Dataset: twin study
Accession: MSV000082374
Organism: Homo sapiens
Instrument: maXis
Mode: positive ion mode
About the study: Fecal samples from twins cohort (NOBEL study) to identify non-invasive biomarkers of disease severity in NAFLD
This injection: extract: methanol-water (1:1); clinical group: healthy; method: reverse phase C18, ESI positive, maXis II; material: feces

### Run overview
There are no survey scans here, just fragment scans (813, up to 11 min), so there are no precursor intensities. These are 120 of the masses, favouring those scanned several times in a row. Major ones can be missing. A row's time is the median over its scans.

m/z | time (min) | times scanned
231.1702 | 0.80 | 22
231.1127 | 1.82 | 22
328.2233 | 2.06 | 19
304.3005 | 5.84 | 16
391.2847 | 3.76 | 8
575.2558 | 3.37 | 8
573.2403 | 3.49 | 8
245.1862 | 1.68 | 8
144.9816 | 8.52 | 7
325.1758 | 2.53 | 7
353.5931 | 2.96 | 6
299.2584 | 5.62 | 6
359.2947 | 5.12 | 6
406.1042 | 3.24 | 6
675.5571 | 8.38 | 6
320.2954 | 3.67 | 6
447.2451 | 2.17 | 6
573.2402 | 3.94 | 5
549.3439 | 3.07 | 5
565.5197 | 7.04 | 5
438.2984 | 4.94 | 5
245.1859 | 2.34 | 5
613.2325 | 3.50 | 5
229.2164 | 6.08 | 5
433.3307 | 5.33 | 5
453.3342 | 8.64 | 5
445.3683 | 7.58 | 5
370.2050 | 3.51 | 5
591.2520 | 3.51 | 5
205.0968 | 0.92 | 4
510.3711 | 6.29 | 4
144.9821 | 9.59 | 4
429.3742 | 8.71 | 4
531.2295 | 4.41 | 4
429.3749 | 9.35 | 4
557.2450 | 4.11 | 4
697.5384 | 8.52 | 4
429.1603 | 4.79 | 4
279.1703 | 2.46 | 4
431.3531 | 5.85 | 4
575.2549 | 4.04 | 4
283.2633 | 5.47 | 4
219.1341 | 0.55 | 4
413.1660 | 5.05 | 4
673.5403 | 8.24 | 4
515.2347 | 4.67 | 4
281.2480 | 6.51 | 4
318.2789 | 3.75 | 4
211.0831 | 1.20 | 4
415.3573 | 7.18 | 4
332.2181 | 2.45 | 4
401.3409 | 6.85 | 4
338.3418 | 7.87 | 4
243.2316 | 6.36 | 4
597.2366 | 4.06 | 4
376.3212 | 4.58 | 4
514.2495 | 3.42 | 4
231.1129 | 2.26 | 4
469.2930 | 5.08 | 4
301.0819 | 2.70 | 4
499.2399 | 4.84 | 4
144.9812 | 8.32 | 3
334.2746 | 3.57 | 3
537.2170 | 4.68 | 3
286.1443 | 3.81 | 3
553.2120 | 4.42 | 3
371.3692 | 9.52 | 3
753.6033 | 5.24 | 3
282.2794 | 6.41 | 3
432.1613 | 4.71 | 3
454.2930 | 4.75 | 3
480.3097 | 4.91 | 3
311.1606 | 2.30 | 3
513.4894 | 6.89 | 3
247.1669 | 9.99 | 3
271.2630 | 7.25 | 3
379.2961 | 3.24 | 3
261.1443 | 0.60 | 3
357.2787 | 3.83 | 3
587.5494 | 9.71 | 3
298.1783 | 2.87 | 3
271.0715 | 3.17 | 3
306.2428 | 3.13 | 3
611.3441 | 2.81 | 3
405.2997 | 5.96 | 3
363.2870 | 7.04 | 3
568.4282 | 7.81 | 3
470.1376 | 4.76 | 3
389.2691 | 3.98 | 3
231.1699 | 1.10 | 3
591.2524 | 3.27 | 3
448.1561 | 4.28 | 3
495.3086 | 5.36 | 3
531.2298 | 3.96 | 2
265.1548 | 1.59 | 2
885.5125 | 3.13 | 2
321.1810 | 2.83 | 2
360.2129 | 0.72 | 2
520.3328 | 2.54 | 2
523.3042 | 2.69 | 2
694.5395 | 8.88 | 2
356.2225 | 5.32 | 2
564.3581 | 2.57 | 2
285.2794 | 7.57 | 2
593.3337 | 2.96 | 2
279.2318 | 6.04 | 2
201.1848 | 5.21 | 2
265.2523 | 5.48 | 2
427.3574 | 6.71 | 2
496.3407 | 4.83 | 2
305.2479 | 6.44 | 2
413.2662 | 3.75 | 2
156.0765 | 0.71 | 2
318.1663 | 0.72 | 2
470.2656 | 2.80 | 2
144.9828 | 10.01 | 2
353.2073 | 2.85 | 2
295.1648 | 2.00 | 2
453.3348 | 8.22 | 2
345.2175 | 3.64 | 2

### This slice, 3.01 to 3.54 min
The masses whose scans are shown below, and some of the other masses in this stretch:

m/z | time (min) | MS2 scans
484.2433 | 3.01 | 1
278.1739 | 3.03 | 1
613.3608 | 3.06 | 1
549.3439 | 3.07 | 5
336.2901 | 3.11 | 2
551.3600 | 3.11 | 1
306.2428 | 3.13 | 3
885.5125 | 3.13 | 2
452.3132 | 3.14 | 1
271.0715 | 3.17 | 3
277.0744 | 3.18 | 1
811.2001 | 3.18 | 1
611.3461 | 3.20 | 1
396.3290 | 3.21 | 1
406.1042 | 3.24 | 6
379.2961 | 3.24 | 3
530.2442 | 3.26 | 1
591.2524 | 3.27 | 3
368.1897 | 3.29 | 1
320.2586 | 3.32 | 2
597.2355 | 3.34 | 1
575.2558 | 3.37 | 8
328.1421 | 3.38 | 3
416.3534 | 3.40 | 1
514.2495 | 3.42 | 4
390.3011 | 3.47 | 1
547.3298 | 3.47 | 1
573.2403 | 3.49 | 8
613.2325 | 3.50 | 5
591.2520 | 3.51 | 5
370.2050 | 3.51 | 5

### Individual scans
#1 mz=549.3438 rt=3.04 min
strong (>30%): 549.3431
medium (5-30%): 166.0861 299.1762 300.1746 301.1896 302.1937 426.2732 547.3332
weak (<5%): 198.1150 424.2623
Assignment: C32H45N4O4+; most likely C32H44N4O4 as [M+H]+. No structure assigned. (p = 0.87). Likely class: Tetrapyrroles and derivatives. This scan alone may not settle the call.
Annotated peaks: m/z 166.0861 C9H12NO2+ | m/z 198.1150 C13H14N2+• | m/z 299.1762 C18H23N2O2+ | m/z 300.1746 C22H22N+ | m/z 301.1896 C18H25N2O2+ | m/z 424.2623 C30H34NO+ | m/z 426.2732 C25H36N3O3+ | m/z 549.3431 C32H45N4O4+ (precursor)

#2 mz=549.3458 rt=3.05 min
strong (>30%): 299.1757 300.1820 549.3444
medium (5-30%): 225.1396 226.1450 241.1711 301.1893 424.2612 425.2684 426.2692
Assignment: Ion formula probably C32H45N4O4+. This scan alone may not settle the call. (p = 0.61).
Annotated peaks: m/z 226.1450 C15H18N2+• | m/z 299.1757 C18H23N2O2+ | m/z 300.1820 C18H24N2O2+• | m/z 301.1893 C18H25N2O2+ | m/z 424.2612 C30H34NO+ | m/z 425.2684 C27H37O4+ | m/z 549.3444 C32H45N4O4+ (precursor)

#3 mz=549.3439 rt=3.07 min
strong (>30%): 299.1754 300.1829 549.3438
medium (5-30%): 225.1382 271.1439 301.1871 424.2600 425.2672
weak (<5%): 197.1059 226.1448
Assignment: C32H45N4O4+; most likely C32H44N4O4 as [M+H]+. No structure assigned. (p = 0.87). Likely class: Tetrapyrroles and derivatives. This scan alone may not settle the call.
Annotated peaks: m/z 197.1059 C13H13N2+ | m/z 225.1382 C15H17N2+ | m/z 271.1439 C16H19N2O2+ | m/z 299.1754 C18H23N2O2+ | m/z 300.1829 C18H24N2O2+• | m/z 425.2672 C27H37O4+ | m/z 549.3438 C32H45N4O4+ (precursor)

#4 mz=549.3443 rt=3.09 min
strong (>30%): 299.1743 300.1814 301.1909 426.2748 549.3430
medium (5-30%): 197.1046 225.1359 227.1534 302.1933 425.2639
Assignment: C32H45N4O4+; most likely C32H44N4O4 as [M+H]+. No structure assigned. (p = 0.85). Likely class: Tetrapyrroles and derivatives. This scan alone may not settle the call.
Annotated peaks: m/z 197.1046 C10H15NO3+• | m/z 225.1359 C12H19NO3+• | m/z 227.1534 C15H19N2+ | m/z 299.1743 C18H23N2O2+ | m/z 300.1814 C18H24N2O2+• | m/z 301.1909 C18H25N2O2+ | m/z 425.2639 C25H35N3O3+• | m/z 549.3430 C32H45N4O4+ (precursor)

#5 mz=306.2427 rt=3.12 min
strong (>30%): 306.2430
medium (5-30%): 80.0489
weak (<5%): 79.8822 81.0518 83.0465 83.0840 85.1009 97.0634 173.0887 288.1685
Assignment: C19H32NO2+; most likely C19H32NO2 as [M]+. No structure assigned. This scan alone may not settle the call. (p = 0.79).
Annotated peaks: m/z 80.0489 C5H6N+ | m/z 97.0634 C6H9O+ | m/z 306.2430 C19H32NO2+ (precursor)
Chance of each structure for C19H32NO2 [M]+: 14-pyridin-1-ium-1-yltetradecanoic acid, O=C(O)CCCCCCCCCCCCC[n+]1ccccc1 (37%) | something else (63%)

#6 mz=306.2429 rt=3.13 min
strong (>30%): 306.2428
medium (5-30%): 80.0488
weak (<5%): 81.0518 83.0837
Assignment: Composition C19H32NO2+; not identified further. (p = 1.00).
Annotated peaks: m/z 80.0488 C5H6N+ | m/z 306.2428 C19H32NO2+ (precursor)

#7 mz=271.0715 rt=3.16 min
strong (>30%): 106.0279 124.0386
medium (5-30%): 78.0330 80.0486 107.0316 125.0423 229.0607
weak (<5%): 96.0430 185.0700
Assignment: Tentative formulas, best first: C14H11N2O4+, score 0.86. If right, neutral C14H10N2O4, [M+H]+. Under C14H11N2O4+: fragments: 229.0607 C12H9N2O3+, 124.0386 C6H6NO2+, 106.0279 C6H4NO+, 96.0430 C5H6NO+, 80.0486 C5H6N+, 78.0330 C5H4N+. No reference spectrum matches.

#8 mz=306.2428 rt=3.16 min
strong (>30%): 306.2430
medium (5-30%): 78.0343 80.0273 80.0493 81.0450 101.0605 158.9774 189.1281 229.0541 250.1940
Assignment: Ion formula probably C19H32NO2+.

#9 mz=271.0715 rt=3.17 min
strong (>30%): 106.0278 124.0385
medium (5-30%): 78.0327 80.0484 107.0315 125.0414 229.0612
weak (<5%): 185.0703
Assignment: Tentative formulas, best first: C14H11N2O4+, score 0.84. If right, neutral C14H10N2O4, [M+H]+. Under C14H11N2O4+: assigned ions: 229.0612 C12H9N2O3+, 124.0385 C6H6NO2+, 106.0278 C6H4NO+, 80.0484 C5H6N+, 78.0327 C5H4N+. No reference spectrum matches.

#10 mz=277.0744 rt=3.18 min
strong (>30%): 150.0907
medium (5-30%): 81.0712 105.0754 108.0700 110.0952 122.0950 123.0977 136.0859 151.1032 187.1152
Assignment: Low-mass fragments fit 136.0859 C7H10N3+. Tentative formulas, best first: C12H13N4O2S+, score 0.24. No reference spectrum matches.

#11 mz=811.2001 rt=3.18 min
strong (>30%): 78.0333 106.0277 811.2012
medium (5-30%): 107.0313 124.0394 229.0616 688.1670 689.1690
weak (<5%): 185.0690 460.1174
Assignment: [M+H]+ of C42H30N6O12, probably inositol hexanicotinate, O=C(OC1C(OC(=O)c2cccnc2)C(OC(=O)c2cccnc2)C(OC(=O)c2cccnc2)C(OC(=O)c2cccnc2)C1OC(=O)c1cccnc1)c1cccnc1. (p = 0.81). Likely class: Carboxylic acids and derivatives.
Annotated peaks: m/z 78.0333 C5H4N+ | m/z 106.0277 C6H4NO+ | m/z 124.0394 C6H6NO2+ | m/z 811.2012 C42H31N6O12+ (precursor)
Chance of each structure for C42H30N6O12 [M+H]+: inositol hexanicotinate, O=C(OC1C(OC(=O)c2cccnc2)C(OC(=O)c2cccnc2)C(OC(=O)c2cccnc2)C(OC(=O)c2cccnc2)C1OC(=O)c1cccnc1)c1cccnc1 (81%) | something else (19%)

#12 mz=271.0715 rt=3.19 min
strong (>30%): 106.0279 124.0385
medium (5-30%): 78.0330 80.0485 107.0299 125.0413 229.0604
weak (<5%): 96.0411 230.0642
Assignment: Losses from the precursor: C2H2O to 229.0604. Tentative formulas, best first: C14H11N2O4+, score 0.83. If right, neutral C14H10N2O4, [M+H]+. Under C14H11N2O4+: fragments: 229.0604 C12H9N2O3+, 124.0385 C6H6NO2+, 106.0279 C6H4NO+, 80.0485 C5H6N+, 78.0330 C5H4N+. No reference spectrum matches.

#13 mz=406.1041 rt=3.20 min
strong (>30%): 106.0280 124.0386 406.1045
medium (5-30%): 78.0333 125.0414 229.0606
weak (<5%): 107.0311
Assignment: Tentative formulas, best first: C16H19F3N3O4S+, score 0.87. If right, neutral C16H18F3N3O4S, [M+H]+. Under C16H19F3N3O4S+: fragments: 124.0386 C6H6NO2+, 106.0280 C6H4NO+, 78.0333 C5H4N+. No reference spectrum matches.

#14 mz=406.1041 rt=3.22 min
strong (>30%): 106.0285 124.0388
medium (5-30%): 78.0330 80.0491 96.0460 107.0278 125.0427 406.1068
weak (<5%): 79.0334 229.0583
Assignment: Best formula C16H18F3N3O4S as [M+H]+; not identified further.
Annotated peaks: m/z 78.0330 C5H4N+ | m/z 80.0491 C5H6N+ | m/z 96.0460 C2H7FNO2+ | m/z 124.0388 C6H6NO2+ | m/z 406.1068 C16H19F3N3O4S+ (precursor)

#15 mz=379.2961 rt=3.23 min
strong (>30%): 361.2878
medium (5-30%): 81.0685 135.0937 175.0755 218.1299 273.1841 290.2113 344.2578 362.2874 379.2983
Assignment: Ion formula probably C22H39N2O3+. This scan alone may not settle the call.

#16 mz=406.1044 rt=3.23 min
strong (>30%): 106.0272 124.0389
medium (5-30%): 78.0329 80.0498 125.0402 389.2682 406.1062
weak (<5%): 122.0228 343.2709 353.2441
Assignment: Low-mass fragments fit 80.0498 C5H6N+, 78.0329 C5H4N+. No formula scored well. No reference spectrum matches.

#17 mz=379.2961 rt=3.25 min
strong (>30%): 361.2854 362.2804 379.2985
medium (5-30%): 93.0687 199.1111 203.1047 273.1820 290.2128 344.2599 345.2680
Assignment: Losses from the precursor: H2O to 361.2854. Low-mass fragments fit 93.0687 C7H9+. No formula scored well. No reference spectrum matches.

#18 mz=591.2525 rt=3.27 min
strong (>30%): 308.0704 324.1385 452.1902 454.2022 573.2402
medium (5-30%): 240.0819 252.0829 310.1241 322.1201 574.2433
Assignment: C33H36FN2O7+; most likely C33H35FN2O7 as [M+H]+. No structure assigned. (p = 0.74).
Annotated peaks: m/z 240.0819 C15H11FNO+ | m/z 310.1241 C19H17FNO2+ | m/z 322.1201 C23H16NO+ | m/z 573.2402 C33H34FN2O6+ (loss of H2O)

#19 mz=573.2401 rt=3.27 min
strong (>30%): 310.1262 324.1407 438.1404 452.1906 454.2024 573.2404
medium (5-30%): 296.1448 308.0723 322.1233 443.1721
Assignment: Ion formula probably C33H34FN2O6+. Another ion of the same compound would help confirm this. (p = 0.75).
Annotated peaks: m/z 296.1448 C19H19FNO+ | m/z 308.0723 C18H11FNO3+ | m/z 310.1262 C15H20NO6+ | m/z 438.1404 C32H19FO+• | m/z 573.2404 C33H34FN2O6+ (precursor)

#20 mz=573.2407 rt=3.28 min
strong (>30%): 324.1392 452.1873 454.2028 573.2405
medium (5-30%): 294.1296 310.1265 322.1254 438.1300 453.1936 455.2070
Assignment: Ion formula probably C33H34FN2O6+. (p = 0.55).
Annotated peaks: m/z 294.1296 C19H17FNO+ | m/z 310.1265 C15H20NO6+ | m/z 322.1254 C16H20NO6+ | m/z 438.1300 C27H20NO5+ | m/z 573.2405 C33H34FN2O6+ (precursor)

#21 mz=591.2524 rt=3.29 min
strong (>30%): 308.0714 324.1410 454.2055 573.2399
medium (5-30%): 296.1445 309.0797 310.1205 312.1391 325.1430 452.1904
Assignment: C33H36FN2O7+; most likely C33H35FN2O7 as [M+H]+. No structure assigned. (p = 0.75).
Annotated peaks: m/z 296.1445 C19H19FNO+ | m/z 309.0797 C21H10FN2+ | m/z 310.1205 C22H16NO+ | m/z 324.1410 C16H22NO6+ | m/z 573.2399 C33H34FN2O6+ (loss of H2O)

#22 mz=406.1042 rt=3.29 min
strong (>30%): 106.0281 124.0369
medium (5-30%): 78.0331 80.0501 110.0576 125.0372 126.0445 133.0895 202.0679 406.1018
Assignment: Low-mass fragments fit 80.0501 C5H6N+, 78.0331 C5H4N+. No formula scored well. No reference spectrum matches.

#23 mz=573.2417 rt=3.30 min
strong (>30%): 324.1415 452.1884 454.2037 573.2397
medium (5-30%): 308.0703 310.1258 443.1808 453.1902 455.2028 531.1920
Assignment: Ion formula probably C33H34FN2O6+. Another ion of the same compound would help confirm this. (p = 0.53).
Annotated peaks: m/z 310.1258 C15H20NO6+ | m/z 324.1415 C16H22NO6+ | m/z 455.2028 C30H28FO3+ | m/z 531.1920 C30H28FN2O6+ (loss of C3H6) | m/z 573.2397 C33H34FN2O6+ (precursor)

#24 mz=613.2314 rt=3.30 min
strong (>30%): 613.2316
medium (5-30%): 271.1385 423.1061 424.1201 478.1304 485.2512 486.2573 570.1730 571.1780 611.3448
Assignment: Ion formula probably C33H35FN2NaO7+. Another ion of the same compound would help confirm this. (p = 0.73).
Annotated peaks: m/z 424.1201 C23H19FNO6+ | m/z 478.1304 C26H21FNO7+ | m/z 485.2512 C31H35NO4+• | m/z 486.2573 C32H35FO3+• | m/z 570.1730 C30H28FN2NaO7+• | m/z 613.2316 C33H35FN2NaO7+ (precursor)

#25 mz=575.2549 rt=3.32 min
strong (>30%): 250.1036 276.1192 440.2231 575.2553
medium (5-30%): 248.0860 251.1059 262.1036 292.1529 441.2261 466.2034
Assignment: para-Hydroxyatorvastatin, CC(C)c1c(C(=O)Nc2ccc(O)cc2)c(-c2ccccc2)c(-c2ccc(F)cc2)n1CCC(O)CC(O)CC(=O)O or a close isomer (C33H35FN2O6, [M+H]+). (p = 0.94). Likely class: Pyrroles.
Annotated peaks: m/z 248.0860 C17H11FN+ | m/z 575.2553 C33H36FN2O6+ (precursor)
Chance of each structure for C33H35FN2O6 [M+H]+: para-Hydroxyatorvastatin, CC(C)c1c(C(=O)Nc2ccc(O)cc2)c(-c2ccccc2)c(-c2ccc(F)cc2)n1CCC(O)CC(O)CC(=O)O (48%) | ortho-Hydroxyatorvastatin, CC(C)c1c(C(=O)Nc2ccccc2O)c(-c2ccccc2)c(-c2ccc(F)cc2)n1CCC(O)CC(O)CC(=O)O (12%) | something else (40%)

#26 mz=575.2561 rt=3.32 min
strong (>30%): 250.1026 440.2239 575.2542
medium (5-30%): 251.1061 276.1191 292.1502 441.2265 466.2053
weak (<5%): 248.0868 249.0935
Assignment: Tentative: para-Hydroxyatorvastatin (C33H35FN2O6, [M+H]+), CC(C)c1c(C(=O)Nc2ccc(O)cc2)c(-c2ccccc2)c(-c2ccc(F)cc2)n1CCC(O)CC(O)CC(=O)O, or a close isomer. Alternative with the same formula: ortho-Hydroxyatorvastatin (CC(C)c1c(C(=O)Nc2ccccc2O)c(-c2ccccc2)c(-c2ccc(F)cc2)n1CCC(O)CC(O)CC(=O)O).
Annotated peaks: m/z 250.1026 C17H13FN+ | m/z 292.1502 C20H19FN+ | m/z 575.2542 C33H36FN2O6+ (precursor)

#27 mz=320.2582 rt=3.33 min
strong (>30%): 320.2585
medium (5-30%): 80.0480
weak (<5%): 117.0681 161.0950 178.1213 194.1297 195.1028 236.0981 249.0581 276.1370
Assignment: Ion formula probably C20H34NO2+.

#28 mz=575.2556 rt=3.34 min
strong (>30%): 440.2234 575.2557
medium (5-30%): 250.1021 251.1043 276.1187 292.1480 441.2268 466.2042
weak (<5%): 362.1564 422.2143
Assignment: C33H35FN2O6, [M+H]+: para-Hydroxyatorvastatin or an isomer (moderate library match). CC(C)c1c(C(=O)Nc2ccc(O)cc2)c(-c2ccccc2)c(-c2ccc(F)cc2)n1CCC(O)CC(O)CC(=O)O Could also be ortho-Hydroxyatorvastatin (CC(C)c1c(C(=O)Nc2ccccc2O)c(-c2ccccc2)c(-c2ccc(F)cc2)n1CCC(O)CC(O)CC(=O)O).
Annotated peaks: m/z 250.1021 C17H13FN+ | m/z 276.1187 C19H15FN+ | m/z 292.1480 C20H19FN+ | m/z 362.1564 C19H24NO6+ | m/z 575.2557 C33H36FN2O6+ (precursor)

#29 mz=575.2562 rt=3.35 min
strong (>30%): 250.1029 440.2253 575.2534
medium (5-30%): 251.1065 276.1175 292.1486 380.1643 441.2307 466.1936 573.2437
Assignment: C33H36FN2O6+; most likely C33H35FN2O6 as [M+H]+. No structure assigned. (p = 0.92). Likely class: Pyrroles. This scan alone may not settle the call.
Annotated peaks: m/z 250.1029 C17H13FN+ | m/z 276.1175 C19H15FN+ | m/z 292.1486 C20H19FN+ | m/z 575.2534 C33H36FN2O6+ (precursor)
Chance of each structure for C33H35FN2O6 [M+H]+: CC(C)c1c(C(=O)Nc2ccccc2)c(-c2ccccc2O)c(-c2ccc(F)cc2)n1CCC(O)CC(O)CC(=O)O (in silico) (4%) | CC(C)c1c(C(=O)Nc2ccccc2)c(-c2cccc(O)c2)c(-c2ccc(F)cc2)n1CCC(O)CC(O)CC(=O)O (in silico) (4%) | CC(C)c1c(C(=O)Nc2ccccc2)c(-c2ccccc2)c(-c2ccc(F)cc2O)n1CCC(O)CC(O)CC(=O)O (in silico) (4%) | something else (88%)

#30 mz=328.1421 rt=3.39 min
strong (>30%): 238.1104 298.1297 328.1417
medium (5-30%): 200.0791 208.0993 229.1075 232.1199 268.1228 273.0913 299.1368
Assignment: Losses from the precursor: CH2O to 298.1297. Tentative formulas, best first: C15H23ClN3O3+, score 0.10. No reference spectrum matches.

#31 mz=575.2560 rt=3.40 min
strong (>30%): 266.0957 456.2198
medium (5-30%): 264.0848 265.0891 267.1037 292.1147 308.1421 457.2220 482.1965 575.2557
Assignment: C33H36FN2O6+; most likely C33H35FN2O6 as [M+H]+. No structure assigned. (p = 0.93). Likely class: Pyrroles.
Annotated peaks: m/z 264.0848 C13H14NO5+ | m/z 575.2557 C33H36FN2O6+ (precursor)

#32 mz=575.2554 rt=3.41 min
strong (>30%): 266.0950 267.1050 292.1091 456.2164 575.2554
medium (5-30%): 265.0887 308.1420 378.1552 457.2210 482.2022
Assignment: C33H36FN2O6+; most likely C33H35FN2O6 as [M+H]+. No structure assigned. (p = 0.99).
Annotated peaks: m/z 267.1050 C17H14FNO+• | m/z 575.2554 C33H36FN2O6+ (precursor)
Chance of each structure for C33H35FN2O6 [M+H]+: CC(C)c1c(C(=O)Nc2ccccc2)c(-c2ccccc2O)c(-c2ccc(F)cc2)n1CCC(O)CC(O)CC(=O)O (in silico) (6%) | CC(C)c1c(C(=O)Nc2ccccc2)c(-c2ccccc2)c(-c2ccc(F)cc2O)n1CCC(O)CC(O)CC(=O)O (in silico) (4%) | CC(C)c1c(C(=O)Nc2ccccc2)c(-c2cccc(O)c2)c(-c2ccc(F)cc2)n1CCC(O)CC(O)CC(=O)O (in silico) (3%) | CC(C)c1c(C(=O)Nc2ccccc2)c(-c2ccc(O)cc2)c(-c2ccc(F)cc2)n1CCC(O)CC(O)CC(=O)O (in silico) (3%) | something else (84%)

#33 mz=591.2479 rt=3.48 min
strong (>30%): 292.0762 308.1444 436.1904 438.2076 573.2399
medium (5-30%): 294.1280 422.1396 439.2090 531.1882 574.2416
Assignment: C33H36FN2O7+; most likely C33H35FN2O7 as [M+H]+. No structure assigned. (p = 0.76).
Annotated peaks: m/z 308.1444 C20H19FNO+ | m/z 422.1396 C24H21FNO5+ | m/z 531.1882 C30H28FN2O6+ (loss of C3H8O) | m/z 573.2399 C33H34FN2O6+ (loss of H2O)

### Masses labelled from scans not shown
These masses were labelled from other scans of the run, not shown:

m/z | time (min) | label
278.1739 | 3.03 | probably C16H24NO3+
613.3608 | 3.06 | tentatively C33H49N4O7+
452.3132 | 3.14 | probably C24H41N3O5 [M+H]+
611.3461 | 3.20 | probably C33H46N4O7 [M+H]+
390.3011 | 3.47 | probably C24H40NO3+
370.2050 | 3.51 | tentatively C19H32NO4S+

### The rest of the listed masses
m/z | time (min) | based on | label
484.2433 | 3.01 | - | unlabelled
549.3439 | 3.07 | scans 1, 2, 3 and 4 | probably C32H44N4O4 [M+H]+
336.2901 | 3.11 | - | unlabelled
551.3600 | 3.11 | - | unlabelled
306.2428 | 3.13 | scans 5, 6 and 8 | probably C19H32NO2 [M]+
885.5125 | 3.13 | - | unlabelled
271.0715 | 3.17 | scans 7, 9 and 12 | unlabelled
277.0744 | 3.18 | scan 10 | unlabelled
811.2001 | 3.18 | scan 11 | likely inositol hexanicotinate, C42H30N6O12 [M+H]+
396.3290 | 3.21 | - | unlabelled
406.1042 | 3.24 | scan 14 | probably C16H18F3N3O4S [M+H]+
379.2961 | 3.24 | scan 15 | tentatively C22H39N2O3+
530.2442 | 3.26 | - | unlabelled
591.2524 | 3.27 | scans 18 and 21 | probably C33H35FN2O7 [M+H]+
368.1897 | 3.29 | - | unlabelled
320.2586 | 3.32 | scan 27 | tentatively C20H34NO2+
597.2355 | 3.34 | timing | probably [M+Na]+ of the molecule that gives 575.2558 (para-Hydroxyatorvastatin or an isomer)
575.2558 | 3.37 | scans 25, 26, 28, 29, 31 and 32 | para-Hydroxyatorvastatin or an isomer, C33H35FN2O6 [M+H]+
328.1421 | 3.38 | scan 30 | unlabelled
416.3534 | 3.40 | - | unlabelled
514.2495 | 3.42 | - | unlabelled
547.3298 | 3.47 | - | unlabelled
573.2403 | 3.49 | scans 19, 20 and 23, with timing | probably [M+H-H2O]+ of the molecule that gives 591.2520 (C33H35FN2O7)
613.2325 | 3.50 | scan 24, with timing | probably [M+Na]+ of the molecule that gives 591.2520 (C33H35FN2O7)
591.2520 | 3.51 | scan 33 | probably C33H35FN2O7 [M+H]+

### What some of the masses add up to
- At 3.37 min, 2 masses probably come from one molecule, para-Hydroxyatorvastatin or an isomer (C33H35FN2O6): 575.2558 [M+H]+ and 597.2355 [M+Na]+.
- At 3.51 min, 3 masses probably come from one molecule, C33H35FN2O7: 591.2520 [M+H]+, 613.2325 [M+Na]+ and 573.2403 [M+H-H2O]+.